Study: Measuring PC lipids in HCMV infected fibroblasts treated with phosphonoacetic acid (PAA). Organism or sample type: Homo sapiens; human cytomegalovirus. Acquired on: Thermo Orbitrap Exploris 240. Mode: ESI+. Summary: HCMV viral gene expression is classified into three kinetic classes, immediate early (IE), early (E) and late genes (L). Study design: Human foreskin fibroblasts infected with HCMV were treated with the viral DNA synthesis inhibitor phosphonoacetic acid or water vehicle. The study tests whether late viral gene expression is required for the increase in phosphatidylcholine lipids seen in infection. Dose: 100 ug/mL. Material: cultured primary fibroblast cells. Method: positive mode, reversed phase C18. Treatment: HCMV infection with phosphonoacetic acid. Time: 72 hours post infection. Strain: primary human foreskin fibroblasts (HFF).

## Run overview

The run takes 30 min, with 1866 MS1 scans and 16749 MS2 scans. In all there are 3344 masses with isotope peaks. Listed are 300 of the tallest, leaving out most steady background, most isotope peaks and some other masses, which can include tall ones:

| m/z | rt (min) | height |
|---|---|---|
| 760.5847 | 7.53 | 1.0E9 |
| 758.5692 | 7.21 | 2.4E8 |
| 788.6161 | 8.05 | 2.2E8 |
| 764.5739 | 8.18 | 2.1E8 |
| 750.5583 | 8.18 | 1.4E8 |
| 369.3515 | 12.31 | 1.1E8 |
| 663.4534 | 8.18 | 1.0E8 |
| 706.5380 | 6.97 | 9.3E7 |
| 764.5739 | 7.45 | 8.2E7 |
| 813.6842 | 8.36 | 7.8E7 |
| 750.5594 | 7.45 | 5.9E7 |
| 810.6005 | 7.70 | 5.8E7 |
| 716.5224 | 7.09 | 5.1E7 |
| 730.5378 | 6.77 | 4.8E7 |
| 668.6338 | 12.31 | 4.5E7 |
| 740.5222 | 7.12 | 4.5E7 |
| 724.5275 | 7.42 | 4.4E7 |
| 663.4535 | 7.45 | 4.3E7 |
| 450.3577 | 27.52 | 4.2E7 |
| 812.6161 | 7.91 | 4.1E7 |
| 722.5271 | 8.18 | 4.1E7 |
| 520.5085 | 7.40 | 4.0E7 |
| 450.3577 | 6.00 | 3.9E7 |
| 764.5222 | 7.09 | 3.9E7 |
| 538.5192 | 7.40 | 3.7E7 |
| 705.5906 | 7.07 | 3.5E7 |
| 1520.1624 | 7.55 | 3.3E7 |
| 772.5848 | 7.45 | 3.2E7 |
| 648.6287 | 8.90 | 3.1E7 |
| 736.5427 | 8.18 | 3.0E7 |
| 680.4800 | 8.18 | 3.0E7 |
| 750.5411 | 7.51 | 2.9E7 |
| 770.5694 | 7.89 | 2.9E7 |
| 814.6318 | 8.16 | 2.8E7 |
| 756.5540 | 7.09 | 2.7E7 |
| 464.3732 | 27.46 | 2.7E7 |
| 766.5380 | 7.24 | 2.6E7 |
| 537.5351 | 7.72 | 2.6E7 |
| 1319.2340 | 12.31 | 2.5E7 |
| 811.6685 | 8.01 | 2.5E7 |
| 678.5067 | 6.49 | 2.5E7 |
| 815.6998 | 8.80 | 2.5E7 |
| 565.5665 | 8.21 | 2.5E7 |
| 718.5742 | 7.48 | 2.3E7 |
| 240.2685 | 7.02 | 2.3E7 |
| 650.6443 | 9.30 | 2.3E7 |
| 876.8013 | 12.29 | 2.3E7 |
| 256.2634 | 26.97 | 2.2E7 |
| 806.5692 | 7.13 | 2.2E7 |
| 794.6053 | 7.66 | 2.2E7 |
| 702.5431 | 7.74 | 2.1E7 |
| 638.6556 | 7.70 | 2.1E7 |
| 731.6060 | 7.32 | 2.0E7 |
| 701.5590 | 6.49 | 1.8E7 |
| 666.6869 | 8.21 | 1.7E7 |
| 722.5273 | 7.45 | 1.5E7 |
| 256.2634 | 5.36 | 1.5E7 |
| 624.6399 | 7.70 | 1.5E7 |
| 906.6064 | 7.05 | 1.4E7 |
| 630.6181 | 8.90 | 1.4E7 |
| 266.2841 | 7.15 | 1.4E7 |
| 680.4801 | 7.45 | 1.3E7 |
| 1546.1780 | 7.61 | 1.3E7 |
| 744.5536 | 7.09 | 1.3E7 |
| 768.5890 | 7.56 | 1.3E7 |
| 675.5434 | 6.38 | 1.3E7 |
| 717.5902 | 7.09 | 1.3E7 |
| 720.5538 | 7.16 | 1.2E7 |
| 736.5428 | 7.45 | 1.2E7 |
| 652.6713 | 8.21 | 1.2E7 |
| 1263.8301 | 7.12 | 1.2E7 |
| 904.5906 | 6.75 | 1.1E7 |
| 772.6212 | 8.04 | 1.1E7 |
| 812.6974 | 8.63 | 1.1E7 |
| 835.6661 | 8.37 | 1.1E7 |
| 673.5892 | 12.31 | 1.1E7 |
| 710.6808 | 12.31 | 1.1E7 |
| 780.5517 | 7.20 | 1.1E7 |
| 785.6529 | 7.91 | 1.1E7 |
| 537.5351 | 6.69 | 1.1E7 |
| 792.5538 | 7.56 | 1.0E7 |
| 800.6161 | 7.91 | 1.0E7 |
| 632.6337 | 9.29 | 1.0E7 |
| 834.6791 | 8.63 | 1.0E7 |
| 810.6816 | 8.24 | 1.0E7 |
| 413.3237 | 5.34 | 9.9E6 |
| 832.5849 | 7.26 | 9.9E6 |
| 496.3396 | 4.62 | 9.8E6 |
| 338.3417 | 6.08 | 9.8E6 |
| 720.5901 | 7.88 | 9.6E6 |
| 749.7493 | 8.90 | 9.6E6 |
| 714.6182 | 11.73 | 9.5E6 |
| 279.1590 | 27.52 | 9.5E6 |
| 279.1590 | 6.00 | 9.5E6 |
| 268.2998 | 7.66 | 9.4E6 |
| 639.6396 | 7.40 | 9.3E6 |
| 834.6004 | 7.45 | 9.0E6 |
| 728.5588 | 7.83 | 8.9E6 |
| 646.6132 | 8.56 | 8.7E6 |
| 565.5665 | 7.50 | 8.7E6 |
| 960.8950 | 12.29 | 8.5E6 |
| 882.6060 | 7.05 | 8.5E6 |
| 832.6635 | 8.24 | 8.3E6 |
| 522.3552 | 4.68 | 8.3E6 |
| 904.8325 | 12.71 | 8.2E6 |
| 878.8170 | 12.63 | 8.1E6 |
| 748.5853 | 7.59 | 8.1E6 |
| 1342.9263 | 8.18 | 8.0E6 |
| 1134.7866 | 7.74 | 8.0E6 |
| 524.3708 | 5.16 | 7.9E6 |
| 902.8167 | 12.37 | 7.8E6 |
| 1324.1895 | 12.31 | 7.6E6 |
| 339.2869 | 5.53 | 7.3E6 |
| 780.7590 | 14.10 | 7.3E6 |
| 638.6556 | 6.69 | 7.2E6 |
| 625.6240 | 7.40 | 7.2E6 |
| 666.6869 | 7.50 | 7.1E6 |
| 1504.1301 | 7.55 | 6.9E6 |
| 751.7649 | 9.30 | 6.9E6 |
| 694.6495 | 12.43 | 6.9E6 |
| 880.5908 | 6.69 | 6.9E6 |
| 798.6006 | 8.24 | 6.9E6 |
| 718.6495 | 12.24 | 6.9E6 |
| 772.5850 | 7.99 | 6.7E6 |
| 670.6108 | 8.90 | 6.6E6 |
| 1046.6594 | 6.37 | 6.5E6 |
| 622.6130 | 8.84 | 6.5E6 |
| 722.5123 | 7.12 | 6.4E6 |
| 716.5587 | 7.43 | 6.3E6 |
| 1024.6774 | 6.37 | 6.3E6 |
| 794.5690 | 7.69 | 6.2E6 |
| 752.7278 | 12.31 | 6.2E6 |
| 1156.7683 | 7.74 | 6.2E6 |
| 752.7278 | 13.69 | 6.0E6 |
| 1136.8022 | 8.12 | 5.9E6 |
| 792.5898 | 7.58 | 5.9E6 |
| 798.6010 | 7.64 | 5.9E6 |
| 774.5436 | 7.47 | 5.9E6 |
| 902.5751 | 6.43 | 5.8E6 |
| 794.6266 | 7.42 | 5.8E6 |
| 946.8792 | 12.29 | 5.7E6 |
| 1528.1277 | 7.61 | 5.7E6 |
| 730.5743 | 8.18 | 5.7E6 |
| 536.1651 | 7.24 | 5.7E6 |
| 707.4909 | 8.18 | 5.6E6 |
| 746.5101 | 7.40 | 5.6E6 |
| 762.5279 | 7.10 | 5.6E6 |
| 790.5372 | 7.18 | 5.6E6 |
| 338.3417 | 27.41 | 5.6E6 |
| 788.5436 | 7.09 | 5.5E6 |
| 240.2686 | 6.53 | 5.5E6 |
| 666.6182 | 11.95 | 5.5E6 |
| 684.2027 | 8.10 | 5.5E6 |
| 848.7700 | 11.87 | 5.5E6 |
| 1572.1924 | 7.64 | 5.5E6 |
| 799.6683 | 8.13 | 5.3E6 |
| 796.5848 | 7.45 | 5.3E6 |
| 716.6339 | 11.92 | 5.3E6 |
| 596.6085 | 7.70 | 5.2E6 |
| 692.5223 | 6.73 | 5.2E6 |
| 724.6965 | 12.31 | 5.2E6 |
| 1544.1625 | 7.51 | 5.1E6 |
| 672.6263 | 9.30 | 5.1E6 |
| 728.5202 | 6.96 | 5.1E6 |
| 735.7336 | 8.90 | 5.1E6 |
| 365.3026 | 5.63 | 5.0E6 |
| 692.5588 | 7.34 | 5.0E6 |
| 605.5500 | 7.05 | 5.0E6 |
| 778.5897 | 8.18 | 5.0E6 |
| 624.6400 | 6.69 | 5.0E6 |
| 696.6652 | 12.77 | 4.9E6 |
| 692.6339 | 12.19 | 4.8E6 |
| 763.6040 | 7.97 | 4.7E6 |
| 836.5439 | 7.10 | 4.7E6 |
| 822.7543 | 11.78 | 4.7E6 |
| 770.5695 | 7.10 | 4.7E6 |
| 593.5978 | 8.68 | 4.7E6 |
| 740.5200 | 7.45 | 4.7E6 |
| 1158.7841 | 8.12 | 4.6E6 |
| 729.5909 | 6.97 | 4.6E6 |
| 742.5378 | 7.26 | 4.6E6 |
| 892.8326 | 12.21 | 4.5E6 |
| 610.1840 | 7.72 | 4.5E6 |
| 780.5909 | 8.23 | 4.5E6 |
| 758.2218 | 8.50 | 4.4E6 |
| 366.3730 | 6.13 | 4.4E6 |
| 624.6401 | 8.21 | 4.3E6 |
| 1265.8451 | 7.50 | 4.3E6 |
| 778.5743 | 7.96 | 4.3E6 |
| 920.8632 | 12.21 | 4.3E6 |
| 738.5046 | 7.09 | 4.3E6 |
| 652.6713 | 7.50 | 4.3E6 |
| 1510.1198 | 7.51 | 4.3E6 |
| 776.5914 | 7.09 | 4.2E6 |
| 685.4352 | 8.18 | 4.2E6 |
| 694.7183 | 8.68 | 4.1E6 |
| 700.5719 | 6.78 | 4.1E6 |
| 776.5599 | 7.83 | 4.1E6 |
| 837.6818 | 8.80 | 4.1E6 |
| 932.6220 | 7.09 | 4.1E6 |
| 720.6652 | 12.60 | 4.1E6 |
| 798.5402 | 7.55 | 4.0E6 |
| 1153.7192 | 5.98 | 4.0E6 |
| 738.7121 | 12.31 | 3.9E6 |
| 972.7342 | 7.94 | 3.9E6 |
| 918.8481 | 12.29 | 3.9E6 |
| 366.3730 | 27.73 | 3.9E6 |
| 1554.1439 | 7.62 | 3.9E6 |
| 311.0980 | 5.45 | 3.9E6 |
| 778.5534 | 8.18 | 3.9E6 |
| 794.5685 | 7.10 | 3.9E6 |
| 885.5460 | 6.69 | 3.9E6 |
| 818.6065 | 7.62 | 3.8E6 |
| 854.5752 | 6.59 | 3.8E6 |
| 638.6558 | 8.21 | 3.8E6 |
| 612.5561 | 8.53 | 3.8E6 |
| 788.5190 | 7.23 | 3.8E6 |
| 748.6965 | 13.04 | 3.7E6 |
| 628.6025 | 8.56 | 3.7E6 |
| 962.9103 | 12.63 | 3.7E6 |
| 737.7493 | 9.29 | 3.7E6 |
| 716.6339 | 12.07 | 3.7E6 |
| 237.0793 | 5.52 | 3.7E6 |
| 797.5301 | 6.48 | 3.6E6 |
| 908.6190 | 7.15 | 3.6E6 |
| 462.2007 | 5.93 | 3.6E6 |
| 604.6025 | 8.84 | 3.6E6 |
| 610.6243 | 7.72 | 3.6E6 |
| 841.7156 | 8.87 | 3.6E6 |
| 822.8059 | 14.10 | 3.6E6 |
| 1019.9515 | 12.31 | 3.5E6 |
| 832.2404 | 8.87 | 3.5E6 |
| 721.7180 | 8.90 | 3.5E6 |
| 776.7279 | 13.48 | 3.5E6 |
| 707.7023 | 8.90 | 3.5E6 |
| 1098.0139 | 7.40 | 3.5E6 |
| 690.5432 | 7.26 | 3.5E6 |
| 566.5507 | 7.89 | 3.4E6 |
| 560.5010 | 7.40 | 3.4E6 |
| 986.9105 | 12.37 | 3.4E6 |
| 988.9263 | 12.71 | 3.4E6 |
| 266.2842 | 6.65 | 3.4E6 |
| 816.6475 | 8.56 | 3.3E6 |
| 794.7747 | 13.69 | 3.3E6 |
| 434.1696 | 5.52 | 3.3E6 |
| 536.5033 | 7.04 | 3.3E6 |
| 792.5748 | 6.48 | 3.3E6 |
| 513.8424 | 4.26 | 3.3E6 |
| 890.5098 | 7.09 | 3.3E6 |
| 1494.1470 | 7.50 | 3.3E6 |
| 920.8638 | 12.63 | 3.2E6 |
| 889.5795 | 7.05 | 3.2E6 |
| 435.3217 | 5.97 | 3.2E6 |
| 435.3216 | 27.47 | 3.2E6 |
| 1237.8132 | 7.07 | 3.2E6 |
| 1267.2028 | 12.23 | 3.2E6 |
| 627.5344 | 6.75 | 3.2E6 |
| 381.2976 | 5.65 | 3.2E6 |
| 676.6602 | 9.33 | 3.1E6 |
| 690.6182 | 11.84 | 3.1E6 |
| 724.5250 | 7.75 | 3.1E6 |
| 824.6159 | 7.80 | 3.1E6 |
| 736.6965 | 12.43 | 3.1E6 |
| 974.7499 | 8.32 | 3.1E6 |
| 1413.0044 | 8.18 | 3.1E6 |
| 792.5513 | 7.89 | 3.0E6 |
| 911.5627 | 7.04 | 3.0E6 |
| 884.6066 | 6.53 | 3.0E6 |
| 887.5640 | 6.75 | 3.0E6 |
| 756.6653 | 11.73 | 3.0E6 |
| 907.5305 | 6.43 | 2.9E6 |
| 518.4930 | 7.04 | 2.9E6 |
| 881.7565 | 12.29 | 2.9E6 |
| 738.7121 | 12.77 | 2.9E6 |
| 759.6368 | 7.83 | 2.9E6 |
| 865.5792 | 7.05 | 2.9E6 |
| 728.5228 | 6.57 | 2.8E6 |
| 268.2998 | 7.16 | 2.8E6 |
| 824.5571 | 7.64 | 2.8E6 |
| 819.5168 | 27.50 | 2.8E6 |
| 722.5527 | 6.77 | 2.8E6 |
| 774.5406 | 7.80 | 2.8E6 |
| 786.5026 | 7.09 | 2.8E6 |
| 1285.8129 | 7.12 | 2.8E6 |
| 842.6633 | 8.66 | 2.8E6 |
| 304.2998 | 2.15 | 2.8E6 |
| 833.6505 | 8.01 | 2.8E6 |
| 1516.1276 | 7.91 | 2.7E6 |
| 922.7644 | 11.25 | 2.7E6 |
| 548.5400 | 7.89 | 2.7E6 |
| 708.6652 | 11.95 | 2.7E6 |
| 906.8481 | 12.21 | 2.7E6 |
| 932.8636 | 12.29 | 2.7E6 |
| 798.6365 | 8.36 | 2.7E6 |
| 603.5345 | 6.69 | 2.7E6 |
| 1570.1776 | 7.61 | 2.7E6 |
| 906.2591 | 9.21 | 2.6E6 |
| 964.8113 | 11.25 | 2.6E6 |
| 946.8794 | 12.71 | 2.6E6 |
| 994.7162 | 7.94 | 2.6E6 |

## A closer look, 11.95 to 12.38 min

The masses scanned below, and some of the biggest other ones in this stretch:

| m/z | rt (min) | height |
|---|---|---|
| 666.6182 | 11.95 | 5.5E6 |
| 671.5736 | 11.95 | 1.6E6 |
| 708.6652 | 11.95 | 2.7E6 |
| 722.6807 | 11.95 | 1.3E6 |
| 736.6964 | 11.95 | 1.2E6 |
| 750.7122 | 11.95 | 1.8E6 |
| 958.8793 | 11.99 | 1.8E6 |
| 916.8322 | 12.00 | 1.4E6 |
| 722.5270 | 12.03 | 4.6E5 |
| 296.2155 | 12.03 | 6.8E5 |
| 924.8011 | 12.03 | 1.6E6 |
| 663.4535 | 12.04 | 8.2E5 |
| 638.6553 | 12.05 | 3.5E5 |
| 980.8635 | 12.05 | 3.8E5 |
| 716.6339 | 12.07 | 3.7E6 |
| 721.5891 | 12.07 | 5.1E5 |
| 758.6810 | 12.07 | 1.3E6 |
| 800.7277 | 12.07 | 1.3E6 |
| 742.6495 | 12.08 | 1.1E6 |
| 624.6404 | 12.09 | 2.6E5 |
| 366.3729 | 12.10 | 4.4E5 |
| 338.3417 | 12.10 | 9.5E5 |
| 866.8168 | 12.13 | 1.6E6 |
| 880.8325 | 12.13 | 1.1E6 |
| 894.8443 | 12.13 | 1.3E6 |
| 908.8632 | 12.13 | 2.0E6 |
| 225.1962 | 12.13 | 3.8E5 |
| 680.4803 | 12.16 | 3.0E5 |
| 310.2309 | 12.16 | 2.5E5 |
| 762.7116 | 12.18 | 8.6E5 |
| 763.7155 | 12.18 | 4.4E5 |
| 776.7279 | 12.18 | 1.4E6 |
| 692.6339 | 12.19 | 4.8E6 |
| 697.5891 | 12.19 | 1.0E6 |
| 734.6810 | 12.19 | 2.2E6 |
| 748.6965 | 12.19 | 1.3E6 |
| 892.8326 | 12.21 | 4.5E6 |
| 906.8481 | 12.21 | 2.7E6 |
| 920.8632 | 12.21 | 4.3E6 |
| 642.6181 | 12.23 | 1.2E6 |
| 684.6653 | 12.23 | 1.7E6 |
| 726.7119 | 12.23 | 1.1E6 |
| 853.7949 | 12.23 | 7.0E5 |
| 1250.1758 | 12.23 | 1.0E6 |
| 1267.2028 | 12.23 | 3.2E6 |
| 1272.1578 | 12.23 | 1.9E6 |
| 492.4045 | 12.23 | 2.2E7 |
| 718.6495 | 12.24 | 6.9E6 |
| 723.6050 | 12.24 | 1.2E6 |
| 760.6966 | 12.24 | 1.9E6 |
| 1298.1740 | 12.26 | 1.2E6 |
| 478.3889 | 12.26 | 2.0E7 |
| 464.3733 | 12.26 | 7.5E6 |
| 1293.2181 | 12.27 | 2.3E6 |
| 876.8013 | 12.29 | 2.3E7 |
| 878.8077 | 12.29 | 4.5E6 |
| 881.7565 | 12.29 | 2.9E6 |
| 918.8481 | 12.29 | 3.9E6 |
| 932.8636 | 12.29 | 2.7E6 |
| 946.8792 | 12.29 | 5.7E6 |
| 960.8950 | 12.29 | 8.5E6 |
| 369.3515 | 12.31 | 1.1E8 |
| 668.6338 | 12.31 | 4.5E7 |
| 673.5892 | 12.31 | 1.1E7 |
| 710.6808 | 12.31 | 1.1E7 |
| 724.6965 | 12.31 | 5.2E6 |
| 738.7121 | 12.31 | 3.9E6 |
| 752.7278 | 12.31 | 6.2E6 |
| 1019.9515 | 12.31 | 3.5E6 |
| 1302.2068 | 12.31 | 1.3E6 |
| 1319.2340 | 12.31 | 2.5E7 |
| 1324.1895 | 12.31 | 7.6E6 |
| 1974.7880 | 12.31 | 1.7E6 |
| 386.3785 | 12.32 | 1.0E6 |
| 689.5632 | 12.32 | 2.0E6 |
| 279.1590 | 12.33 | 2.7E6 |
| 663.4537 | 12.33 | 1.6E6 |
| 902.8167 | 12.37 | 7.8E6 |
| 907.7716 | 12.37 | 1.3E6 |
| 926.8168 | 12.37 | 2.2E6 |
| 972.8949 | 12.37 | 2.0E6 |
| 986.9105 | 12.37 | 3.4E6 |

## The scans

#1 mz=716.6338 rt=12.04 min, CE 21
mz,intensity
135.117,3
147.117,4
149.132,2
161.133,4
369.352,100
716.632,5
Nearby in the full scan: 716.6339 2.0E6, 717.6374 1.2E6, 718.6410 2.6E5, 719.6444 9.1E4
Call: CE 22:5, C49H78O2, [M+NH4]+; cholesteryl ester by its class-specific fragments. The chain is known only by its carbons and double bonds.
Fragment ions: 161.133 C12H17+; 369.352 C27H45+; 716.632 C49H82NO2+ precursor

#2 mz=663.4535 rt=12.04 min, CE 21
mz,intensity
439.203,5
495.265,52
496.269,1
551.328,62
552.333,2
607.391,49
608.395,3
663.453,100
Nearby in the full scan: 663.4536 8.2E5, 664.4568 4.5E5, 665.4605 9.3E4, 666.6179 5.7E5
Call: [M+H]+ of C42H63O4P, probably Tris(2,4-di-tert-butylphenyl)phosphate, CC(C)(C)c1ccc(OP(=O)(Oc2ccc(C(C)(C)C)cc2C(C)(C)C)Oc2ccc(C(C)(C)C)cc2C(C)(C)C)c(C(C)(C)C)c1. (p = 0.81). Class: Organic phosphoric acids and derivatives.
Ranked candidates for C42H63O4P [M+H]+: Tris(2,4-di-tert-butylphenyl)phosphate, CC(C)(C)c1ccc(OP(=O)(Oc2ccc(C(C)(C)C)cc2C(C)(C)C)Oc2ccc(C(C)(C)C)cc2C(C)(C)C)c(C(C)(C)C)c1, p=81%; something else, p=19%
Fragment ions: 439.203 C26H32O4P+; 495.265 C30H40O4P+; 551.328 C34H48O4P+; 607.391 C38H56O4P+ (C4H8 lost); 663.453 C42H64O4P+ precursor

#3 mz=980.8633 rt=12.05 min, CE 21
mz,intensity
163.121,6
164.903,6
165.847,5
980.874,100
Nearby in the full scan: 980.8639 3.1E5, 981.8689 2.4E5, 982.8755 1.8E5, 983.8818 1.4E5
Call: Best ion formula, uncertain: C61H115NNaO6+. Another ion of the same compound would help confirm this.

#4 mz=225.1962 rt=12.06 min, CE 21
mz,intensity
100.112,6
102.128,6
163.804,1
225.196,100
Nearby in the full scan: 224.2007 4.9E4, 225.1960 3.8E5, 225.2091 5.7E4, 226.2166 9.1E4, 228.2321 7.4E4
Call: Likely formula C13H24N2O ([M+H]+, ion C13H25N2O+). (p = 0.78).
Ranked candidates for C13H24N2O [M+H]+: Dicyclohexylurea, O=C(NC1CCCCC1)NC1CCCCC1, p=36%; something else, p=64%
Fragment ions: 100.112 C6H14N+; 102.128 C6H16N+; 225.196 C13H25N2O+ precursor

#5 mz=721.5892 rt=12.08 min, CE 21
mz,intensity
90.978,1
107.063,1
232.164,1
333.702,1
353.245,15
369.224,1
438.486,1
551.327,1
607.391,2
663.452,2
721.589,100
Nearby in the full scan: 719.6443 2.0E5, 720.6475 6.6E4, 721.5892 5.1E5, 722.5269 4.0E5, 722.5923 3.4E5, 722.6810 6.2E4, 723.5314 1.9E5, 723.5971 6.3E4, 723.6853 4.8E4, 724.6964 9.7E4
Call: Comes out with scan 1, and the two masses fit one molecule, C49H78O2, as [M+NH4]+ there and [M+Na]+ here. Tentatively the lipid CE 22:5 (C49H78O2, [M+Na]+). Another ion of the same compound would help confirm this. (p = 0.64).
Fragment ions: 353.245 C22H34NaO2+; 721.589 C49H78NaO2+ precursor

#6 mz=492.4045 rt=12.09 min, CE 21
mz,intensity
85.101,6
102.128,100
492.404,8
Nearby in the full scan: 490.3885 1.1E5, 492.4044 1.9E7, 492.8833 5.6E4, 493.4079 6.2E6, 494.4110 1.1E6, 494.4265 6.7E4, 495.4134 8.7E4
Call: [M+H]+ of C30H53NO4; best candidate, uncertain: CCCCCCNC(=O)CCC(C)C1CCC2C3C(O)CC4CC(O)CCC4(C)C3CC(O)C12C. (p = 0.51).
Ranked candidates for C30H53NO4 [M+H]+: CCCCCCNC(=O)CCC(C)C1CCC2C3C(O)CC4CC(O)CCC4(C)C3CC(O)C12C, p=51%; CCCCCCNC(=O)CCC(C)C1CCC2C3C(O)C(O)C4CC(O)CCC4(C)C3CCC12C (in silico), p=4%; something else, p=45%
Fragment ions: 85.101 C6H13+; 102.128 C6H16N+; 492.404 C30H54NO4+ precursor

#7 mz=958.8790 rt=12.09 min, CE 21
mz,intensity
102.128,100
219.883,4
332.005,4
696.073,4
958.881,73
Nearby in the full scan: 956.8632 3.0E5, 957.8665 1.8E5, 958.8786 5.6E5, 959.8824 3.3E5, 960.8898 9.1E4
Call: Best ion formula, uncertain: C61H116NO6+. This scan alone may not settle the call. (p = 0.72)

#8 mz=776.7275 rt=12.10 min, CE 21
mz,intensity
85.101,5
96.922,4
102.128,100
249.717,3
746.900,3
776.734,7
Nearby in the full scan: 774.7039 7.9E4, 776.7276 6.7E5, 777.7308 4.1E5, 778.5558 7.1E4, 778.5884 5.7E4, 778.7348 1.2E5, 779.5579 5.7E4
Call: No annotation.

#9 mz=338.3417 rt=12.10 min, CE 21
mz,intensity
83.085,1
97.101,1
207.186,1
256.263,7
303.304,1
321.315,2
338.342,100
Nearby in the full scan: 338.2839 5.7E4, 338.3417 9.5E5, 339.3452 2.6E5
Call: Likely formula C22H43NO ([M+H]+, ion C22H44NO+). (p = 0.75).
Ranked candidates for C22H43NO [M+H]+: N-cyclohexylhexadecanamide, CCCCCCCCCCCCCCCC(=O)NC1CCCCC1, p=11%; something else, p=89%
Fragment ions: 83.085 C6H11+; 97.101 C7H13+; 256.263 C16H34NO+ (C6H10 lost); 303.304 C22H39+ (H2O + NH3 lost); 321.315 C22H41O+ (NH3 lost); 338.342 C22H44NO+ precursor

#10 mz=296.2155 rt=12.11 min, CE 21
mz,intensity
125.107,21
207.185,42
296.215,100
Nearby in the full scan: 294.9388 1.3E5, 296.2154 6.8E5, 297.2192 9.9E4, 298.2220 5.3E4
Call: Ranked ion formulas (unconfirmed): C16H30N3S+ 0.78. The first would be C16H29N3S as [M+H]+. Under C16H30N3S+: peaks explained: 207.185 C13H23N2+, 125.107 C7H13N2+.

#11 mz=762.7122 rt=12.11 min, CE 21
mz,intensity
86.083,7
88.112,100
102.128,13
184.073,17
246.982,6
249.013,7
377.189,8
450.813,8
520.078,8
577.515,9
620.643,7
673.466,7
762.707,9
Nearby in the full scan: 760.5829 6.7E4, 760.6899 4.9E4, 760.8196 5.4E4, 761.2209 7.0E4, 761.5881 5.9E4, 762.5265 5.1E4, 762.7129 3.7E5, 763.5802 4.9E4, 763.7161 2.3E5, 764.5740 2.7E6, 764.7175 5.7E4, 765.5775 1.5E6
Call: Unknown.

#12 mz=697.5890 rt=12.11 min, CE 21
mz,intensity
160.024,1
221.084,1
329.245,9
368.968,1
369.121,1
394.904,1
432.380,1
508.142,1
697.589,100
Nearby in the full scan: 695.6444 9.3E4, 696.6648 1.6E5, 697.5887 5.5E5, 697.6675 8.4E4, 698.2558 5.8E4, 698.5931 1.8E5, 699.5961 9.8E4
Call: Best ion formula, uncertain: C47H78NaO2+. (p = 0.60).
Fragment ions: 329.245 C20H34NaO2+; 697.589 C47H78NaO2+ precursor

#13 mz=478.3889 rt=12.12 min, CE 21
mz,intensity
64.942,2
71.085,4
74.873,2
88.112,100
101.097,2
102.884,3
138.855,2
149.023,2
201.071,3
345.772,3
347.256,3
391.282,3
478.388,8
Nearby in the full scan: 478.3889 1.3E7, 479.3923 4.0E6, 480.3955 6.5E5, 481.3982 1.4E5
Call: Best ion formula, uncertain: C29H52NO4+. (p = 0.78).
Fragment ions: 71.085 C5H11+; 88.112 C5H14N+; 478.388 C29H52NO4+ precursor

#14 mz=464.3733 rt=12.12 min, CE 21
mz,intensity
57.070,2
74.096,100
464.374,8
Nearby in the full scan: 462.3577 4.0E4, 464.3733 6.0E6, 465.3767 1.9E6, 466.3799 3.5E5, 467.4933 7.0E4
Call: Best ion formula, uncertain: C28H50NO4+. (p = 0.71).
Fragment ions: 74.096 C4H12N+; 464.374 C28H50NO4+ precursor

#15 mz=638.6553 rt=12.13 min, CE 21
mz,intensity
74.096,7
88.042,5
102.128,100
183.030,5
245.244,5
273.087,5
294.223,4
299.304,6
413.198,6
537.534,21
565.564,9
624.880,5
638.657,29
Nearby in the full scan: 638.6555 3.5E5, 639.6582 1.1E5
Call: Ranked ion formulas (unconfirmed): C40H84N3O2+ 0.23.

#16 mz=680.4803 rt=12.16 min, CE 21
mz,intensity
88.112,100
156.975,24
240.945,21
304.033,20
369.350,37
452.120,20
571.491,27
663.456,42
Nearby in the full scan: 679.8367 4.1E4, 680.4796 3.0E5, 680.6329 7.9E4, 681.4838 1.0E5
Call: The ion is C42H67NO4P+. Another ion of the same compound would help confirm this.

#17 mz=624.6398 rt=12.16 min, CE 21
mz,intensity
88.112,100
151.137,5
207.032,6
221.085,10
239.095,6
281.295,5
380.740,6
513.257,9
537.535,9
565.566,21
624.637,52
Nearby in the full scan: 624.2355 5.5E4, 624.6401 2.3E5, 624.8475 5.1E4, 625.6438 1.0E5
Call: Mass differences fit C3H9N to 565.566. Ranked ion formulas (unconfirmed): C39H82N3O2+ 0.34.

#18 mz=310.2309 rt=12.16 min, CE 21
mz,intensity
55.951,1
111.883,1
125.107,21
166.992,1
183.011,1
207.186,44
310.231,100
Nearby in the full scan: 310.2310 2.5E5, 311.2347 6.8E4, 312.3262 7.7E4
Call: [M+H]+ of C17H31N3S; best candidate, uncertain: N,N'-dicyclohexylthiomorpholine-4-carboximidamide, C1CCC(N=C(NC2CCCCC2)N2CCSCC2)CC1. This scan alone may not settle the call. (p = 0.52).
Ranked candidates for C17H31N3S [M+H]+: N,N'-dicyclohexylthiomorpholine-4-carboximidamide, C1CCC(N=C(NC2CCCCC2)N2CCSCC2)CC1, p=52%; something else, p=48%
Fragment ions: 125.107 C7H13N2+; 207.186 C13H23N2+; 310.231 C17H32N3S+ precursor

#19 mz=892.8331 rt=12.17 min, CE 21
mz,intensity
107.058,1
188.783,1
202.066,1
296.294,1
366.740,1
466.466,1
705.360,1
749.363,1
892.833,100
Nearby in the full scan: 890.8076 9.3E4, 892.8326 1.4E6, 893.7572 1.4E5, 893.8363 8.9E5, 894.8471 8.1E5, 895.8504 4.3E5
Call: Best ion formula, uncertain: C56H110NO6+. This scan alone may not settle the call.

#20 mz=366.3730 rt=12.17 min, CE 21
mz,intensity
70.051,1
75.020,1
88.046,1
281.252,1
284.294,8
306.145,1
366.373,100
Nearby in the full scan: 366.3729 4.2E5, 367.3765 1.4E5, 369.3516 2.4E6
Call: Best ion formula, uncertain: C24H48NO+. (p = 0.74).
Ranked candidates for C24H47NO [M+H]+: N-cyclohexyloctadecanamide, CCCCCCCCCCCCCCCCCC(=O)NC1CCCCC1, p=14%; something else, p=86%
Fragment ions: 284.294 C18H38NO+ (C6H10 lost); 366.373 C24H48NO+ precursor

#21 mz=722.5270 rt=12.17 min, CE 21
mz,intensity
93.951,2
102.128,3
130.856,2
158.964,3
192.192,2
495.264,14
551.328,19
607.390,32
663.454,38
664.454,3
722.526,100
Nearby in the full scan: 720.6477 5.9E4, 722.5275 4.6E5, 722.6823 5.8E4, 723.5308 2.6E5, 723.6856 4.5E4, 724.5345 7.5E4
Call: Mass differences fit C3H9N to 663.454. Ranked ion formulas (unconfirmed): C45H73NO4P+ 0.41.

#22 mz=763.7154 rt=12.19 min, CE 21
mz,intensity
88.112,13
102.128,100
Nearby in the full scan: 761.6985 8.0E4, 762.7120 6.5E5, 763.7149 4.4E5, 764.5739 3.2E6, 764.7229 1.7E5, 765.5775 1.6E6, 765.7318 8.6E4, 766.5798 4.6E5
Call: Unassigned.

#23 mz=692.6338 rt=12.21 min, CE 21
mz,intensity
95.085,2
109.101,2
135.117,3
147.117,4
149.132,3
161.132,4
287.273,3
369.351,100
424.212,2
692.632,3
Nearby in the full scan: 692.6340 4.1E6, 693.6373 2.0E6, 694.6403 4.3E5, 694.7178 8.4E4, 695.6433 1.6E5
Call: Lipid: CE 20:3 (C47H78O2, [M+NH4]+). Double-bond position and branching are not determined.
Fragment ions: 147.117 C11H15+; 369.351 C27H45+; 692.632 C47H82NO2+ precursor

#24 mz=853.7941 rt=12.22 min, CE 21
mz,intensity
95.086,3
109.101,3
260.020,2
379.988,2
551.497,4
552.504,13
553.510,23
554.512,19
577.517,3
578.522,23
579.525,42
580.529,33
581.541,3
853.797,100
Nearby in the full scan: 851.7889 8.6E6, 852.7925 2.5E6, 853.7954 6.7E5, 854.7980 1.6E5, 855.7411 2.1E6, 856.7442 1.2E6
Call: Not annotated.

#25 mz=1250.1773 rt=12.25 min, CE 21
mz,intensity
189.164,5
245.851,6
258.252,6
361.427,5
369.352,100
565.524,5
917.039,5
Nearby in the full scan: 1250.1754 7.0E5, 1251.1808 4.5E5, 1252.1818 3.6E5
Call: Tentatively Cholesteryl palmitate, CCCCCCCCCCCCCCCC(=O)OC1CCC2(C)C(=CCC3C2CCC2(C)C(C(C)CCCC(C)C)CCC32)C1 or a related isomer (C43H76O2, [2M+H]+). (p = 0.55). Class: Steroids and steroid derivatives. Another ion of the same compound would help confirm this.
Fragment ions: 189.164 C14H21+; 369.352 C27H45+

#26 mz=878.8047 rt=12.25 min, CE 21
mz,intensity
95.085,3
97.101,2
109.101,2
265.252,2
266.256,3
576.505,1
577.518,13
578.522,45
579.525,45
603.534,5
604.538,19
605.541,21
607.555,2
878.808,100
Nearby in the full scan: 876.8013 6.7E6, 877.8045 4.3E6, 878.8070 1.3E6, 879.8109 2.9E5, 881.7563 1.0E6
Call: Best ion formula, uncertain: C55H106NO6+. The selected precursor is its M+2 isotope peak.

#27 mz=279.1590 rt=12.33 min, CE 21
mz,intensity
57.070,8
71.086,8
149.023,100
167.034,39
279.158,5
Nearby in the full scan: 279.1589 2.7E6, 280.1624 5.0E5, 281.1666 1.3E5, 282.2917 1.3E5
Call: [M+H]+ of C16H22O4; best candidate, uncertain: MEHP, CCCCC(CC)COC(=O)c1ccccc1C(=O)O. (p = 0.67). Class: Benzene and substituted derivatives.
Ranked candidates for C16H22O4 [M+H]+: MEHP, CCCCC(CC)COC(=O)c1ccccc1C(=O)O, p=67%; Octyl hydrogen phthalate, CCCCCCCCOC(=O)c1ccccc1C(=O)O, p=4%; something else, p=29%
Fragment ions: 57.070 C4H9+; 71.086 C5H11+; 149.023 C8H5O3+; 167.034 C8H7O4+; 279.158 C16H23O4+ precursor

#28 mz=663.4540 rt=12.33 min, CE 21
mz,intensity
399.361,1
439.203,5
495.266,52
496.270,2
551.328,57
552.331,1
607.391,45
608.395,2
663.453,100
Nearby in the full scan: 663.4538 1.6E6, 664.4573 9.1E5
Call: Likely Tris(2,4-di-tert-butylphenyl)phosphate, CC(C)(C)c1ccc(OP(=O)(Oc2ccc(C(C)(C)C)cc2C(C)(C)C)Oc2ccc(C(C)(C)C)cc2C(C)(C)C)c(C(C)(C)C)c1 or a close isomer (C42H63O4P, [M+H]+). (p = 0.75).
Ranked candidates for C42H63O4P [M+H]+: Tris(2,4-di-tert-butylphenyl)phosphate, CC(C)(C)c1ccc(OP(=O)(Oc2ccc(C(C)(C)C)cc2C(C)(C)C)Oc2ccc(C(C)(C)C)cc2C(C)(C)C)c(C(C)(C)C)c1, p=40%; tris(3,5-ditert-butylphenyl) phosphate, CC(C)(C)c1cc(OP(=O)(Oc2cc(C(C)(C)C)cc(C(C)(C)C)c2)Oc2cc(C(C)(C)C)cc(C(C)(C)C)c2)cc(C(C)(C)C)c1, p=4%; something else, p=56%
Fragment ions: 439.203 C26H32O4P+; 495.266 C30H40O4P+; 551.328 C34H48O4P+; 607.391 C38H56O4P+ (C4H8 lost); 663.453 C42H64O4P+ precursor

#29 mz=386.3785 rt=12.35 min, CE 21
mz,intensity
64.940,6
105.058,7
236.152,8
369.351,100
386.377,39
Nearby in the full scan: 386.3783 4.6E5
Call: Best ion formula, uncertain: C27H48N+. (p = 0.79).
Fragment ions: 369.351 C27H45+ (NH3 lost); 386.377 C27H48N+ precursor

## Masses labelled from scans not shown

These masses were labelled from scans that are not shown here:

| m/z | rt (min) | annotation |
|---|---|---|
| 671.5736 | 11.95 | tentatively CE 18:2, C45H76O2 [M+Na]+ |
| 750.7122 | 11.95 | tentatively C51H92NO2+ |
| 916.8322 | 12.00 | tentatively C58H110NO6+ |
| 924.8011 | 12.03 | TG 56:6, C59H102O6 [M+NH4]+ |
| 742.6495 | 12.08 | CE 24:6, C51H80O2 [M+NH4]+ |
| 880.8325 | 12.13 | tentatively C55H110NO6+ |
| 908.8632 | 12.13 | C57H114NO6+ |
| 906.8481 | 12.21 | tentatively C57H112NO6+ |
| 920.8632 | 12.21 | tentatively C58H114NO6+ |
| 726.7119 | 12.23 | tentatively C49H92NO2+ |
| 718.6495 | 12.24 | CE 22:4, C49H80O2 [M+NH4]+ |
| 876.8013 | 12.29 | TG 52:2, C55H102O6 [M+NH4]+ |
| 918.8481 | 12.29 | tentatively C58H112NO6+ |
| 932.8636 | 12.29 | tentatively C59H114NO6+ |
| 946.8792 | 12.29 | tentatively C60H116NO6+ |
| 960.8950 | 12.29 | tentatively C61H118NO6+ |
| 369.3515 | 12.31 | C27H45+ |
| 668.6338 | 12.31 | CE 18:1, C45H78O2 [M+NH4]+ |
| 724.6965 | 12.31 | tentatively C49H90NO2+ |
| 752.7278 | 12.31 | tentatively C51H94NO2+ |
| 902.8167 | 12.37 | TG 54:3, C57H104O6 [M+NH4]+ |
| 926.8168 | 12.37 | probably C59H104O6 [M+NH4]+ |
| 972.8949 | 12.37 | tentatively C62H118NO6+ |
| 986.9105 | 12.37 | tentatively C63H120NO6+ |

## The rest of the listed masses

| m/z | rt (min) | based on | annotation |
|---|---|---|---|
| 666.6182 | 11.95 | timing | probably [M+NH4]+ of the molecule that gives 671.5736 (tentatively CE 18:2) |
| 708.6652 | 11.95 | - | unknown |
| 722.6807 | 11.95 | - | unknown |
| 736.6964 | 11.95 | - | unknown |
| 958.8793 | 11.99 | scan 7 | tentatively C61H116NO6+ |
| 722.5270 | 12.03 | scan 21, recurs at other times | unknown (perhaps background, or a peak's tail) |
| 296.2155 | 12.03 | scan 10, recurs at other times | unknown (perhaps background, or a peak's tail) |
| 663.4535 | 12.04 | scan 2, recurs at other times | likely Tris(2,4-di-tert-butylphenyl)phosphate, C42H63O4P [M+H]+, usually a lab contaminant (perhaps background, or a peak's tail) |
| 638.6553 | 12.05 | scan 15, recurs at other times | unknown (perhaps background, or a peak's tail) |
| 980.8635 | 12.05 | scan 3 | tentatively C61H115NNaO6+ |
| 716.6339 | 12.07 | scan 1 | CE 22:5, C49H78O2 [M+NH4]+ |
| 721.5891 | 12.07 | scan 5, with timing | probably [M+Na]+ of the molecule that gives 716.6339 (CE 22:5) |
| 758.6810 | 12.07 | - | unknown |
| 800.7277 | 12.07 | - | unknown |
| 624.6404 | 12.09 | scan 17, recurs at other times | unknown (perhaps background, or a peak's tail) |
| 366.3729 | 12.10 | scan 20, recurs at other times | tentatively C24H48NO+ (perhaps background, or a peak's tail) |
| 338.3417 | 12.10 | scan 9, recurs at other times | probably C22H43NO [M+H]+ (perhaps background, or a peak's tail) |
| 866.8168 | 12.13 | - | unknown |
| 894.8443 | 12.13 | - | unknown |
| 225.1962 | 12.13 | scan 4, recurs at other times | probably C13H24N2O [M+H]+ (perhaps background, or a peak's tail) |
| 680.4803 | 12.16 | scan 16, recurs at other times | probably C42H67NO4P+ (perhaps background, or a peak's tail) |
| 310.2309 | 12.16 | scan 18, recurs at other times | tentatively N,N'-dicyclohexylthiomorpholine-4-carboximidamide, C17H31N3S [M+H]+ (perhaps background, or a peak's tail) |
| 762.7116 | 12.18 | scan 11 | unknown |
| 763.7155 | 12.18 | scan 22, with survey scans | probably an isotope peak of 762.7116 |
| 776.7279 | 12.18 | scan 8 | unknown |
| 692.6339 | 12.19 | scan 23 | CE 20:3, C47H78O2 [M+NH4]+ |
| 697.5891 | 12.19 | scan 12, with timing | probably [M+Na]+ of the molecule that gives 692.6339 (CE 20:3) |
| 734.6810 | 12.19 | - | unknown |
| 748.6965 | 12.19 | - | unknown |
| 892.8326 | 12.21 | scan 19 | tentatively C56H110NO6+ |
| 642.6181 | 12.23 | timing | probably [M+NH4]+ of the molecule that gives 1250.1758 (tentatively Cholesteryl palmitate or an isomer) |
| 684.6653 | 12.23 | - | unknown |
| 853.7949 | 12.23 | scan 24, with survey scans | probably an isotope peak of 850.7856 |
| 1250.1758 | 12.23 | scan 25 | tentatively Cholesteryl palmitate or an isomer, C43H76O2 [2M+H]+ |
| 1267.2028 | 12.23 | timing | probably [2M+NH4]+ of the molecule that gives 1250.1758 (tentatively Cholesteryl palmitate or an isomer) |
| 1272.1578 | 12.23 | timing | probably [2M+Na]+ of the molecule that gives 1250.1758 (tentatively Cholesteryl palmitate or an isomer) |
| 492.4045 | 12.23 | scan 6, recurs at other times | tentatively CCCCCCNC(=O)CCC(C)C1CCC2C3C(O)CC4CC(O)CCC4(C)C3CC(O)C12C, C30H53NO4 [M+H]+ (perhaps background, or a peak's tail) |
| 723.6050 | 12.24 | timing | probably [M+Na]+ of the molecule that gives 718.6495 (CE 22:4) |
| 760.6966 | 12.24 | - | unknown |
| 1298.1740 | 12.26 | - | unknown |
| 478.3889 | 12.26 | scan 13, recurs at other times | tentatively C29H52NO4+ (perhaps background, or a peak's tail) |
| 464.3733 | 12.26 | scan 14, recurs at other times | tentatively C28H50NO4+ (perhaps background, or a peak's tail) |
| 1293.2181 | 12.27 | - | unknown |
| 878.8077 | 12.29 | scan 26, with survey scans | probably an isotope peak of 876.8013 |
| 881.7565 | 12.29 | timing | probably [M+Na]+ of the molecule that gives 876.8013 (TG 52:2) |
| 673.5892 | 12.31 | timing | probably [M+Na]+ of the molecule that gives 668.6338 (CE 18:1) |
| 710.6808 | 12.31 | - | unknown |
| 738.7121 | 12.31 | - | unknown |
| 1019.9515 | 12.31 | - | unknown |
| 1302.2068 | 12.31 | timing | probably [2M+H]+ of the molecule that gives 668.6338 (CE 18:1) |
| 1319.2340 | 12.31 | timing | probably [2M+NH4]+ of the molecule that gives 668.6338 (CE 18:1) |
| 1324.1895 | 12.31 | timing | probably [2M+Na]+ of the molecule that gives 668.6338 (CE 18:1) |
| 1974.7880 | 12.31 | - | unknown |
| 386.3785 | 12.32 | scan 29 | tentatively C27H48N+ |
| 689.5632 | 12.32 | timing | probably [M+K]+ of the molecule that gives 668.6338 (CE 18:1) |
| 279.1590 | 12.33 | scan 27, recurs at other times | tentatively MEHP, C16H22O4 [M+H]+, usually a lab contaminant (perhaps background, or a peak's tail) |
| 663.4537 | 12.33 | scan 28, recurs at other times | likely Tris(2,4-di-tert-butylphenyl)phosphate or an isomer, C42H63O4P [M+H]+, usually a lab contaminant (perhaps background, or a peak's tail) |
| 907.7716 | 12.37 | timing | probably [M+Na]+ of the molecule that gives 902.8167 (TG 54:3) |

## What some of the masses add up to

- At 11.95 min, 2 masses probably come from one molecule, tentatively CE 18:2 (C45H76O2): 671.5736 [M+Na]+ and 666.6182 [M+NH4]+.
- At 12.07 min, 2 masses probably come from one molecule, CE 22:5 (C49H78O2): 716.6339 [M+NH4]+ and 721.5891 [M+Na]+.
- At 12.19 min, 2 masses probably come from one molecule, CE 20:3 (C47H78O2): 692.6339 [M+NH4]+ and 697.5891 [M+Na]+.
- At 12.23 min, 4 masses probably come from one molecule, tentatively Cholesteryl palmitate or an isomer (C43H76O2): 1250.1758 [2M+H]+, 642.6181 [M+NH4]+, 1272.1578 [2M+Na]+ and 1267.2028 [2M+NH4]+.
- At 12.24 min, 2 masses probably come from one molecule, CE 22:4 (C49H80O2): 718.6495 [M+NH4]+ and 723.6050 [M+Na]+.
- At 12.29 min, 2 masses probably come from one molecule, TG 52:2 (C55H102O6): 876.8013 [M+NH4]+ and 881.7565 [M+Na]+.
- At 12.31 min, 6 masses probably come from one molecule, CE 18:1 (C45H78O2): 668.6338 [M+NH4]+, 673.5892 [M+Na]+, 689.5632 [M+K]+, 1302.2068 [2M+H]+, 1324.1895 [2M+Na]+ and 1319.2340 [2M+NH4]+.
- At 12.37 min, 2 masses probably come from one molecule, TG 54:3 (C57H104O6): 902.8167 [M+NH4]+ and 907.7716 [M+Na]+.